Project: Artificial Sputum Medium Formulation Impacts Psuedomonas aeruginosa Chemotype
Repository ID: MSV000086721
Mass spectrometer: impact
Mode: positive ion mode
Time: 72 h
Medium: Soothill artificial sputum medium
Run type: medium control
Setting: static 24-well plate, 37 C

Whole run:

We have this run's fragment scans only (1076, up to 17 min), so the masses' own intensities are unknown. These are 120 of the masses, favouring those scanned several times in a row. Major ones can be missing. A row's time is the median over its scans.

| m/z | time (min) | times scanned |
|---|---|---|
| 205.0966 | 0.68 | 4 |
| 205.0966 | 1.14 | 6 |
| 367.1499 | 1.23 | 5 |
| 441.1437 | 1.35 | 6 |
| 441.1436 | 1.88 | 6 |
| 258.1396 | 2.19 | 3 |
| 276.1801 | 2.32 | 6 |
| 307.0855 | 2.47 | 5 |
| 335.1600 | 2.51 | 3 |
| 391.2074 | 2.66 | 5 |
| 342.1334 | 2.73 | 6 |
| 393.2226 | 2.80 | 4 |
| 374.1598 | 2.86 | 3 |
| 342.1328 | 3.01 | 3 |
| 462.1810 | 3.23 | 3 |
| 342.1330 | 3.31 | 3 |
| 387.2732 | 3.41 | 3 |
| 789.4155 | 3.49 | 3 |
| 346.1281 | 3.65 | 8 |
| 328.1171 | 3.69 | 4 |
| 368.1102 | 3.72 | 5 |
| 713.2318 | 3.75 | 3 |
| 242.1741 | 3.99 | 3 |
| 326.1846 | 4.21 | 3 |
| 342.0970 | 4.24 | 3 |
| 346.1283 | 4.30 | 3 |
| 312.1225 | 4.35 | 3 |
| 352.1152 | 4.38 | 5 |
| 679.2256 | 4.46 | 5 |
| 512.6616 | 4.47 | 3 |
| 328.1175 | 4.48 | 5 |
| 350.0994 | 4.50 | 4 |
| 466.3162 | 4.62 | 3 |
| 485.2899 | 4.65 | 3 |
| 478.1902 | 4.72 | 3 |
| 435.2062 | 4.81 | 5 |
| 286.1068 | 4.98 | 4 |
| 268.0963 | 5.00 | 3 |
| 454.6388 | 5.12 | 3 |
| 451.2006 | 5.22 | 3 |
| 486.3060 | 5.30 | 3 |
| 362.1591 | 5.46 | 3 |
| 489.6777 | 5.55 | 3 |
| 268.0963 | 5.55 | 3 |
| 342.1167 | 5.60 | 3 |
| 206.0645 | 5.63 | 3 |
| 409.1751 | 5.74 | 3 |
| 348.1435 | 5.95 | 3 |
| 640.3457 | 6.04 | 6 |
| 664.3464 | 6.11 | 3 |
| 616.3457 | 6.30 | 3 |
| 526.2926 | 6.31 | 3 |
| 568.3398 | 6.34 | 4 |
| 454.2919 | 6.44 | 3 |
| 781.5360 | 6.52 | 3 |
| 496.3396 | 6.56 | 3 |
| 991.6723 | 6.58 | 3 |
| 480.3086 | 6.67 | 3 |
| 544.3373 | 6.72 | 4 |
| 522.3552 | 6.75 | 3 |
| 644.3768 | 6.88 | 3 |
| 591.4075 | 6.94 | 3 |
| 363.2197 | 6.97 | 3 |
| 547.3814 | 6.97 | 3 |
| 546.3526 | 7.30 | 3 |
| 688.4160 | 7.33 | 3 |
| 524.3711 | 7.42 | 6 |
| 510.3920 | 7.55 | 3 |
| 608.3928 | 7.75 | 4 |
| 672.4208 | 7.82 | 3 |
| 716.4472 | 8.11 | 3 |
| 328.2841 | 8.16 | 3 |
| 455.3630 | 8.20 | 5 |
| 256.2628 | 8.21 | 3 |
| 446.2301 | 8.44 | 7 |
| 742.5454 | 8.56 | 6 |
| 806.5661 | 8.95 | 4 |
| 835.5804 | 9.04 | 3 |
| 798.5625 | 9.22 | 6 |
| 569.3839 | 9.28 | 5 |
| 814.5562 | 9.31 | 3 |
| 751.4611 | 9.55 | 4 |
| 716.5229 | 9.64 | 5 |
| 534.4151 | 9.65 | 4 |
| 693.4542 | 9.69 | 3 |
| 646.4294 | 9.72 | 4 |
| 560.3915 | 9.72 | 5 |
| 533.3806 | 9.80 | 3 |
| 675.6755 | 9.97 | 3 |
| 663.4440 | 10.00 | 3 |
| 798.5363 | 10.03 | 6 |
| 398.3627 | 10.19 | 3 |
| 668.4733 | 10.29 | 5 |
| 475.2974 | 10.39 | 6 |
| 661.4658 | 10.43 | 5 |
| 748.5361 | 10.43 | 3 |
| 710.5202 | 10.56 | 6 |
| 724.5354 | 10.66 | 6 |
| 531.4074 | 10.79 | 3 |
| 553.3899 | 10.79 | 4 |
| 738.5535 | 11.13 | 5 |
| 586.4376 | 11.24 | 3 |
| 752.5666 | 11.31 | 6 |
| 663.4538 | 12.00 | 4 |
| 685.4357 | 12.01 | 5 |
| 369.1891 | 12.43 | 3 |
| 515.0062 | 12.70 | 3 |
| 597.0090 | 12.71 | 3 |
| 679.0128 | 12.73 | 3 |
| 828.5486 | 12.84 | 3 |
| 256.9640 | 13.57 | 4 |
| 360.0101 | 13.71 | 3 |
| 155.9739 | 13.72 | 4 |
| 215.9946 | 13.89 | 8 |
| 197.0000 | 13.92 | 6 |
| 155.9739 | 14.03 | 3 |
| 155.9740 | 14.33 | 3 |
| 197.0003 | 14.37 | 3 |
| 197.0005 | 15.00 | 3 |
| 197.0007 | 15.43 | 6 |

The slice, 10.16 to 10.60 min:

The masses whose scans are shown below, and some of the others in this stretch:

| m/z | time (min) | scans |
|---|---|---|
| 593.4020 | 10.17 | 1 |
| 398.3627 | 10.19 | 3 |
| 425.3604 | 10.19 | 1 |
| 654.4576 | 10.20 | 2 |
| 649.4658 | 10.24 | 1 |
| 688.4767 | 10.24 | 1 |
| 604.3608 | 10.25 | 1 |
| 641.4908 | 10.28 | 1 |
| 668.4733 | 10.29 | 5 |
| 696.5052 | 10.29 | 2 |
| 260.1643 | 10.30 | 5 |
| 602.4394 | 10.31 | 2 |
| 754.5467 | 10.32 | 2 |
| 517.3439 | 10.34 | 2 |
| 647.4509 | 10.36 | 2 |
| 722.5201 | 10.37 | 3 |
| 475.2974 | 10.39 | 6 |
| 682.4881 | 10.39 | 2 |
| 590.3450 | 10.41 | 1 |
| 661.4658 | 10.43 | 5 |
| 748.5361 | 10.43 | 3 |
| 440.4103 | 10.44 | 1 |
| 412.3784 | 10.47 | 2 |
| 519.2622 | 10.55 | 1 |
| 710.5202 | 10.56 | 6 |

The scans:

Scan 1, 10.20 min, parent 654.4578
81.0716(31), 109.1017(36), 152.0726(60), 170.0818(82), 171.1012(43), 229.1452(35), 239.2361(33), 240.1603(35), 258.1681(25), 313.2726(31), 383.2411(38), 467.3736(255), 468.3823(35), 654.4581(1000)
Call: By mass alone: 170.0818 C8H12NO3+, 109.1017 C8H13+. No formula scored well. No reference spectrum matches.

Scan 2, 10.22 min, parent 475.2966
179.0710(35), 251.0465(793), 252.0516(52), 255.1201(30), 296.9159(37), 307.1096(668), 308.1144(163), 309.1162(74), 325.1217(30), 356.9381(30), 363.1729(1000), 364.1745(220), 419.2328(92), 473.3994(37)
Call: Likely formula C28H43O4P ([M+H]+, ion C28H44O4P+). Estimated probability 0.88.
Peak assignments:
- 251.0465 = C12H12O4P+
- 307.1096 = C16H20O4P+ (loss of C12H24)
- 363.1729 = C20H28O4P+ (loss of C8H16)
- 419.2328 = C24H36O4P+ (loss of C4H8)

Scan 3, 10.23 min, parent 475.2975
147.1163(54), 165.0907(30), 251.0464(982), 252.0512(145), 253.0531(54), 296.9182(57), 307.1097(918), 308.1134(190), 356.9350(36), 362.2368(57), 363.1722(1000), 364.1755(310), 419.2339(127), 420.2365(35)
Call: Likely formula C28H43O4P ([M+H]+, ion C28H44O4P+). Estimated probability 0.89. Likely class: Organic phosphoric acids and derivatives.
Peak assignments:
- 147.1163 = C11H15+
- 251.0464 = C12H12O4P+
- 307.1097 = C16H20O4P+ (loss of C12H24)
- 363.1722 = C20H28O4P+ (loss of C8H16)
- 419.2339 = C24H36O4P+ (loss of C4H8)

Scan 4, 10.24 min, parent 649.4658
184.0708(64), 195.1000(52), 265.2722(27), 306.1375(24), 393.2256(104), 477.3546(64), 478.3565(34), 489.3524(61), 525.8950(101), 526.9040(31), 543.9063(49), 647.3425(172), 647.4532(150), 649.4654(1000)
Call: No formula scored well. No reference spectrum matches.

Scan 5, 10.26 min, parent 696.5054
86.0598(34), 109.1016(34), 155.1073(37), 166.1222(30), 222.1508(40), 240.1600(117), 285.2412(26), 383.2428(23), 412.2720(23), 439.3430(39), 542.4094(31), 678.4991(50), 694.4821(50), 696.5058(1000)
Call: Best ion formula, uncertain: C39H70NO9+. This scan alone may not settle the call. Estimated probability 0.69.
Peak assignments:
- 86.0598 = C4H8NO+
- 109.1016 = C8H13+
- 155.1073 = C9H15O2+
- 166.1222 = C10H16NO+
- 240.1600 = C13H22NO3+
- 285.2412 = C17H33O3+
- 383.2428 = C21H35O6+
- 439.3430 = C26H47O5+
- 696.5058 = precursor

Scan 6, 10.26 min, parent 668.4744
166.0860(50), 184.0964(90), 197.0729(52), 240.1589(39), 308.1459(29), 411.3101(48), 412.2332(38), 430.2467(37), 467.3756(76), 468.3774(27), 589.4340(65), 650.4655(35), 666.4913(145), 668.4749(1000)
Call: Neutral losses: H2O to 650.4655. No formula scored well. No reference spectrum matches.

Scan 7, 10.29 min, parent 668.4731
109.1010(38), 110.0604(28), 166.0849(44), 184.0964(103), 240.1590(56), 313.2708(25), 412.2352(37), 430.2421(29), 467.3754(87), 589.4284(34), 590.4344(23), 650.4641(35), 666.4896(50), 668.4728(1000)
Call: Neutral losses: H2O to 650.4641. By mass alone: 110.0604 C6H8NO+, 109.1010 C8H13+. No formula scored well. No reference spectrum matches.

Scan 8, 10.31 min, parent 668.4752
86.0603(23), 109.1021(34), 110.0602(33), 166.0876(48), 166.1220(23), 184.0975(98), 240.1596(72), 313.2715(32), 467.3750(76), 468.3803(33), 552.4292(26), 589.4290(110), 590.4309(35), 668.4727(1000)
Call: By mass alone: 110.0602 C6H8NO+, 109.1021 C8H13+, 86.0603 C4H8NO+. No formula scored well. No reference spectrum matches.

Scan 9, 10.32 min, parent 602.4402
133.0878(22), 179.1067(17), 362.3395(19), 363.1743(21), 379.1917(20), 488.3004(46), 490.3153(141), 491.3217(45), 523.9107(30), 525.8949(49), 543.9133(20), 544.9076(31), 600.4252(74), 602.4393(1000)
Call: Best ion formula, uncertain: C34H61NNaO6+. This scan alone may not settle the call. Estimated probability 0.75.
Peak assignments:
- 179.1067 = C11H15O2+
- 488.3004 = C26H43NNaO6+ (loss of C8H18)
- 490.3153 = C26H45NNaO6+ (loss of C8H16)
- 491.3217 = C26H46NNaO6+•
- 602.4393 = precursor

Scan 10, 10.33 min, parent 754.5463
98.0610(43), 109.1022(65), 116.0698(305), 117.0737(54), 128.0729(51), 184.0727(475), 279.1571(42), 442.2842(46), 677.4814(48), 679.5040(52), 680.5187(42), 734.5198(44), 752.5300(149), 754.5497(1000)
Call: By mass alone: 116.0698 C5H10NO2+, 98.0610 C5H8NO+. No formula scored well. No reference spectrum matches.

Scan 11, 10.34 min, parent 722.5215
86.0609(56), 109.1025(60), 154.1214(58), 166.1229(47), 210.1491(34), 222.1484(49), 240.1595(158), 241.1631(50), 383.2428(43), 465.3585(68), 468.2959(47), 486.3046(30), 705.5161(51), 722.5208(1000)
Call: By mass alone: 166.1229 C10H16NO+, 86.0609 C4H8NO+. No formula scored well. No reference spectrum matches.

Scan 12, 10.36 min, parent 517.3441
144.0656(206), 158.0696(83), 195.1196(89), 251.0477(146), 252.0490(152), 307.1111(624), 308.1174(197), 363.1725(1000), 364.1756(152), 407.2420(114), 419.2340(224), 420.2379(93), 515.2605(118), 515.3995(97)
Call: Likely formula C31H49O4P ([M+H]+, ion C31H50O4P+). This scan alone may not settle the call. Estimated probability 0.88.
Chance of each structure for C31H49O4P [M+H]+:
- CC(C)OP(=O)(Oc1ccc(C(C)(C)C)cc1C(C)(C)C)Oc1ccc(C(C)(C)C)cc1C(C)(C)C (in silico) (0.13)
- CCCOP(=O)(Oc1ccc(C(C)(C)C)cc1C(C)(C)C)Oc1ccc(C(C)(C)C)cc1C(C)(C)C (in silico) (0.06)
- none of these (0.81)
Peak assignments:
- 307.1111 = C16H20O4P+
- 363.1725 = C20H28O4P+ (loss of C11H22)
- 419.2340 = C24H36O4P+ (loss of C7H14)

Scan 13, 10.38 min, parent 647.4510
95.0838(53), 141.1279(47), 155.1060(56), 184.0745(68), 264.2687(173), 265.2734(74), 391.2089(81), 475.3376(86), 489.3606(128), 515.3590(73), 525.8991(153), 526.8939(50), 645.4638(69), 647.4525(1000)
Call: By mass alone: 141.1279 C9H17O+. No formula scored well. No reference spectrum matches.

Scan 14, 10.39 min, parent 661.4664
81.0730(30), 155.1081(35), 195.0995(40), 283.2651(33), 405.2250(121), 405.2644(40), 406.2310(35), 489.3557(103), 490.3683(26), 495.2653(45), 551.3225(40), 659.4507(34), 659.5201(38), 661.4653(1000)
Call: Best ion formula, uncertain: C37H66NaO8+. This scan alone may not settle the call.

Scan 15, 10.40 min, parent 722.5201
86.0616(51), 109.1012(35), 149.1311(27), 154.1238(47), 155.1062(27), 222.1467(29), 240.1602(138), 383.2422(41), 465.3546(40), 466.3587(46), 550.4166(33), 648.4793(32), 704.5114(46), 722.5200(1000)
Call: Neutral losses: H2O to 704.5114. By mass alone: 109.1012 C8H13+. No formula scored well. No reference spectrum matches.

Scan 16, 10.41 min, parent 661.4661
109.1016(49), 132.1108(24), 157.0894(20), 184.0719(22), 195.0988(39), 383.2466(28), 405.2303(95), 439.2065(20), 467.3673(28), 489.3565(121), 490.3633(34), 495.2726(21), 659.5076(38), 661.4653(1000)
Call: Best ion formula, uncertain: C37H66NaO8+. This scan alone may not settle the call.

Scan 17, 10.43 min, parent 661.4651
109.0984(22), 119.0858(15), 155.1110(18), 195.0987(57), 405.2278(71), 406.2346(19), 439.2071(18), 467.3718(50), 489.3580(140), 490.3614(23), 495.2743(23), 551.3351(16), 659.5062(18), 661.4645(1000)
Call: Best ion formula, uncertain: C37H66NaO8+. Estimated probability 0.52.
Peak assignments:
- 119.0858 = C9H11+
- 195.0987 = C9H16NaO3+
- 406.2346 = C21H35NaO6+•
- 489.3580 = C30H49O5+
- 661.4645 = precursor

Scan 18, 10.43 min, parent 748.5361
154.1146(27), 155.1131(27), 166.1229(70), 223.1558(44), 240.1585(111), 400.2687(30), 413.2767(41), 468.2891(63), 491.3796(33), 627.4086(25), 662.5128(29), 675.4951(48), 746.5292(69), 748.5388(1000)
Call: By mass alone: 166.1229 C10H16NO+. No formula scored well. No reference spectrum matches.

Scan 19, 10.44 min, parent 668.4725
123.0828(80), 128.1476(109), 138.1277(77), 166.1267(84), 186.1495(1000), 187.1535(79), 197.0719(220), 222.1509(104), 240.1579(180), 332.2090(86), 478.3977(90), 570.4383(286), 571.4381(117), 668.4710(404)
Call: By mass alone: 138.1277 C9H16N+. No formula scored well. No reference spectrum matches.

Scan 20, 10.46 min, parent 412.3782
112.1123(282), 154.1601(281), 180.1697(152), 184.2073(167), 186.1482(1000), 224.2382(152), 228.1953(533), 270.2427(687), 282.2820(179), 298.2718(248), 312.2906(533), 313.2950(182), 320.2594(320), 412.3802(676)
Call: Best ion formula, uncertain: C25H50NO3+. Estimated probability 0.56.
Peak assignments:
- 112.1123 = C7H14N+
- 186.1482 = C10H20NO2+
- 224.2382 = C15H30N+ (loss of C10H20O3)
- 228.1953 = C13H26NO2+ (loss of C12H24O)
- 270.2427 = C16H32NO2+ (loss of C9H18O)
- 298.2718 = C18H36NO2+ (loss of C7H14O)
- 312.2906 = C19H38NO2+ (loss of C6H12O)
- 412.3802 = precursor

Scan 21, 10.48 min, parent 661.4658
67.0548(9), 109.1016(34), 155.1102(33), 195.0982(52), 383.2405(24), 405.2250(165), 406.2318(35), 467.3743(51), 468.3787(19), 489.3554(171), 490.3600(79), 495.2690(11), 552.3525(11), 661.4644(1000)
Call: Best ion formula, uncertain: C37H66NaO8+.
Peak assignments:
- 67.0548 = C5H7+
- 109.1016 = C8H13+
- 195.0982 = C9H16NaO3+
- 405.2250 = C21H34NaO6+
- 406.2318 = C21H35NaO6+•
- 467.3743 = C28H51O5+ (loss of C9H15NaO3)
- 661.4644 = precursor

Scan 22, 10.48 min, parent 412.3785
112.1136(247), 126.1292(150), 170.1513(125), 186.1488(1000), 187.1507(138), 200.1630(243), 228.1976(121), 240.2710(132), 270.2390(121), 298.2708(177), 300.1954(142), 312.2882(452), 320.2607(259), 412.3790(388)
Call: Best ion formula, uncertain: C25H50NO3+. Estimated probability 0.59.
Peak assignments:
- 186.1488 = C10H20NO2+
- 200.1630 = C11H22NO2+
- 312.2882 = C19H38NO2+ (loss of C6H12O)
- 412.3790 = precursor

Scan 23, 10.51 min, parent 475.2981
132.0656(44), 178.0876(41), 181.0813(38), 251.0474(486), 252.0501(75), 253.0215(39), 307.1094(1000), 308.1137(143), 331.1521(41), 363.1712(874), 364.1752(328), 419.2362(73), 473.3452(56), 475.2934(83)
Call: Likely formula C28H43O4P ([M+H]+, ion C28H44O4P+). Estimated probability 0.89.
Peak assignments:
- 307.1094 = C16H20O4P+ (loss of C12H24)
- 363.1712 = C20H28O4P+ (loss of C8H16)
- 419.2362 = C24H36O4P+ (loss of C4H8)
- 475.2934 = precursor

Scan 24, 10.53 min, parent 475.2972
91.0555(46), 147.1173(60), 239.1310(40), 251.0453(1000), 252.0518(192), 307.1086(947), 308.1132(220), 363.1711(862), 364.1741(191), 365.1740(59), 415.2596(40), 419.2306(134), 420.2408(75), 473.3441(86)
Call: Likely formula C28H43O4P ([M+H]+, ion C28H44O4P+). Estimated probability 0.88.
Peak assignments:
- 147.1173 = C11H15+
- 251.0453 = C12H12O4P+
- 307.1086 = C16H20O4P+ (loss of C12H24)
- 363.1711 = C20H28O4P+ (loss of C8H16)

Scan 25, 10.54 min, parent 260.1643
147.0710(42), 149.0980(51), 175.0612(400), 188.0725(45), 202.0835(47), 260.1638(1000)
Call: The ion is C16H22NO2+. This scan alone may not settle the call.

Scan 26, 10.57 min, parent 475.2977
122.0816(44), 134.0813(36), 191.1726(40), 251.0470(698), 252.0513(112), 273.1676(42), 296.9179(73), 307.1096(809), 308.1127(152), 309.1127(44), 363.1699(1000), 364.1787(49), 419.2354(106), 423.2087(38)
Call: Likely formula C28H43O4P ([M+H]+, ion C28H44O4P+). Estimated probability 0.89.
Peak assignments:
- 251.0470 = C12H12O4P+
- 307.1096 = C16H20O4P+ (loss of C12H24)
- 363.1699 = C20H28O4P+ (loss of C8H16)
- 419.2354 = C24H36O4P+ (loss of C4H8)

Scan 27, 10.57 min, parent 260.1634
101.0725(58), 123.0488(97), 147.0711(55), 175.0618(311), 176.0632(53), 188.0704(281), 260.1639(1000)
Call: [M+H]+ of C16H21NO2; best candidate, uncertain: 2-heptyl-3-hydroxy-4(1H)-Quinolone, CCCCCCCc1nc2ccccc2c(O)c1O. Estimated probability 0.62. Likely class: Quinolines and derivatives.
Chance of each structure for C16H21NO2 [M+H]+:
- 2-heptyl-3-hydroxy-4(1H)-Quinolone, CCCCCCCc1nc2ccccc2c(O)c1O (0.62)
- 2-heptan-2-yl-3-hydroxy-1H-quinolin-4-one, CCCCCC(C)c1[nH]c2ccccc2c(=O)c1O (0.05)
- none of these (0.33)
Peak assignments:
- 175.0618 = C10H9NO2+•
- 188.0704 = C11H10NO2+ (loss of C5H12)
- 260.1639 = precursor

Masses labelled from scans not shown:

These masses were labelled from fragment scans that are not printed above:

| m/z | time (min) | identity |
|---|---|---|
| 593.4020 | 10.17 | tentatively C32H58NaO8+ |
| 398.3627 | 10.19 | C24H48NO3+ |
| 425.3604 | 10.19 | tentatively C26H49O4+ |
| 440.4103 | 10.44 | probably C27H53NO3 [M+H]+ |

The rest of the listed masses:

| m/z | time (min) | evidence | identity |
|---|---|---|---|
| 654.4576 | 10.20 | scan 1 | unknown |
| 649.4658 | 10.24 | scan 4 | unknown |
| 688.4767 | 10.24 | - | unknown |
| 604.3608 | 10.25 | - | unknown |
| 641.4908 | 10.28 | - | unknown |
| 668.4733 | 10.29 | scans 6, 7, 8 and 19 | unknown |
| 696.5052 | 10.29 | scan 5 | tentatively C39H70NO9+ |
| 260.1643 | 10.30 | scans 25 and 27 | tentatively 2-heptyl-3-hydroxy-4(1H)-Quinolone, C16H21NO2 [M+H]+ |
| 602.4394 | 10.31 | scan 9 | tentatively C34H61NNaO6+ |
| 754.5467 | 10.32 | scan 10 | unknown |
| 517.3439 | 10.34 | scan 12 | probably C31H49O4P [M+H]+ |
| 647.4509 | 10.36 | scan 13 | unknown |
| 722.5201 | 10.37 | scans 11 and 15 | unknown |
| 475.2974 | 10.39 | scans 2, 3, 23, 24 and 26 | probably C28H43O4P [M+H]+ |
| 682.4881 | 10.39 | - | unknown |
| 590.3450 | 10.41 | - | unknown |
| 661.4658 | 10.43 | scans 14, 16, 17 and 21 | tentatively C37H66NaO8+ |
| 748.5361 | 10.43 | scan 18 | unknown |
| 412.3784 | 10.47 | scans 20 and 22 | tentatively C25H50NO3+ |
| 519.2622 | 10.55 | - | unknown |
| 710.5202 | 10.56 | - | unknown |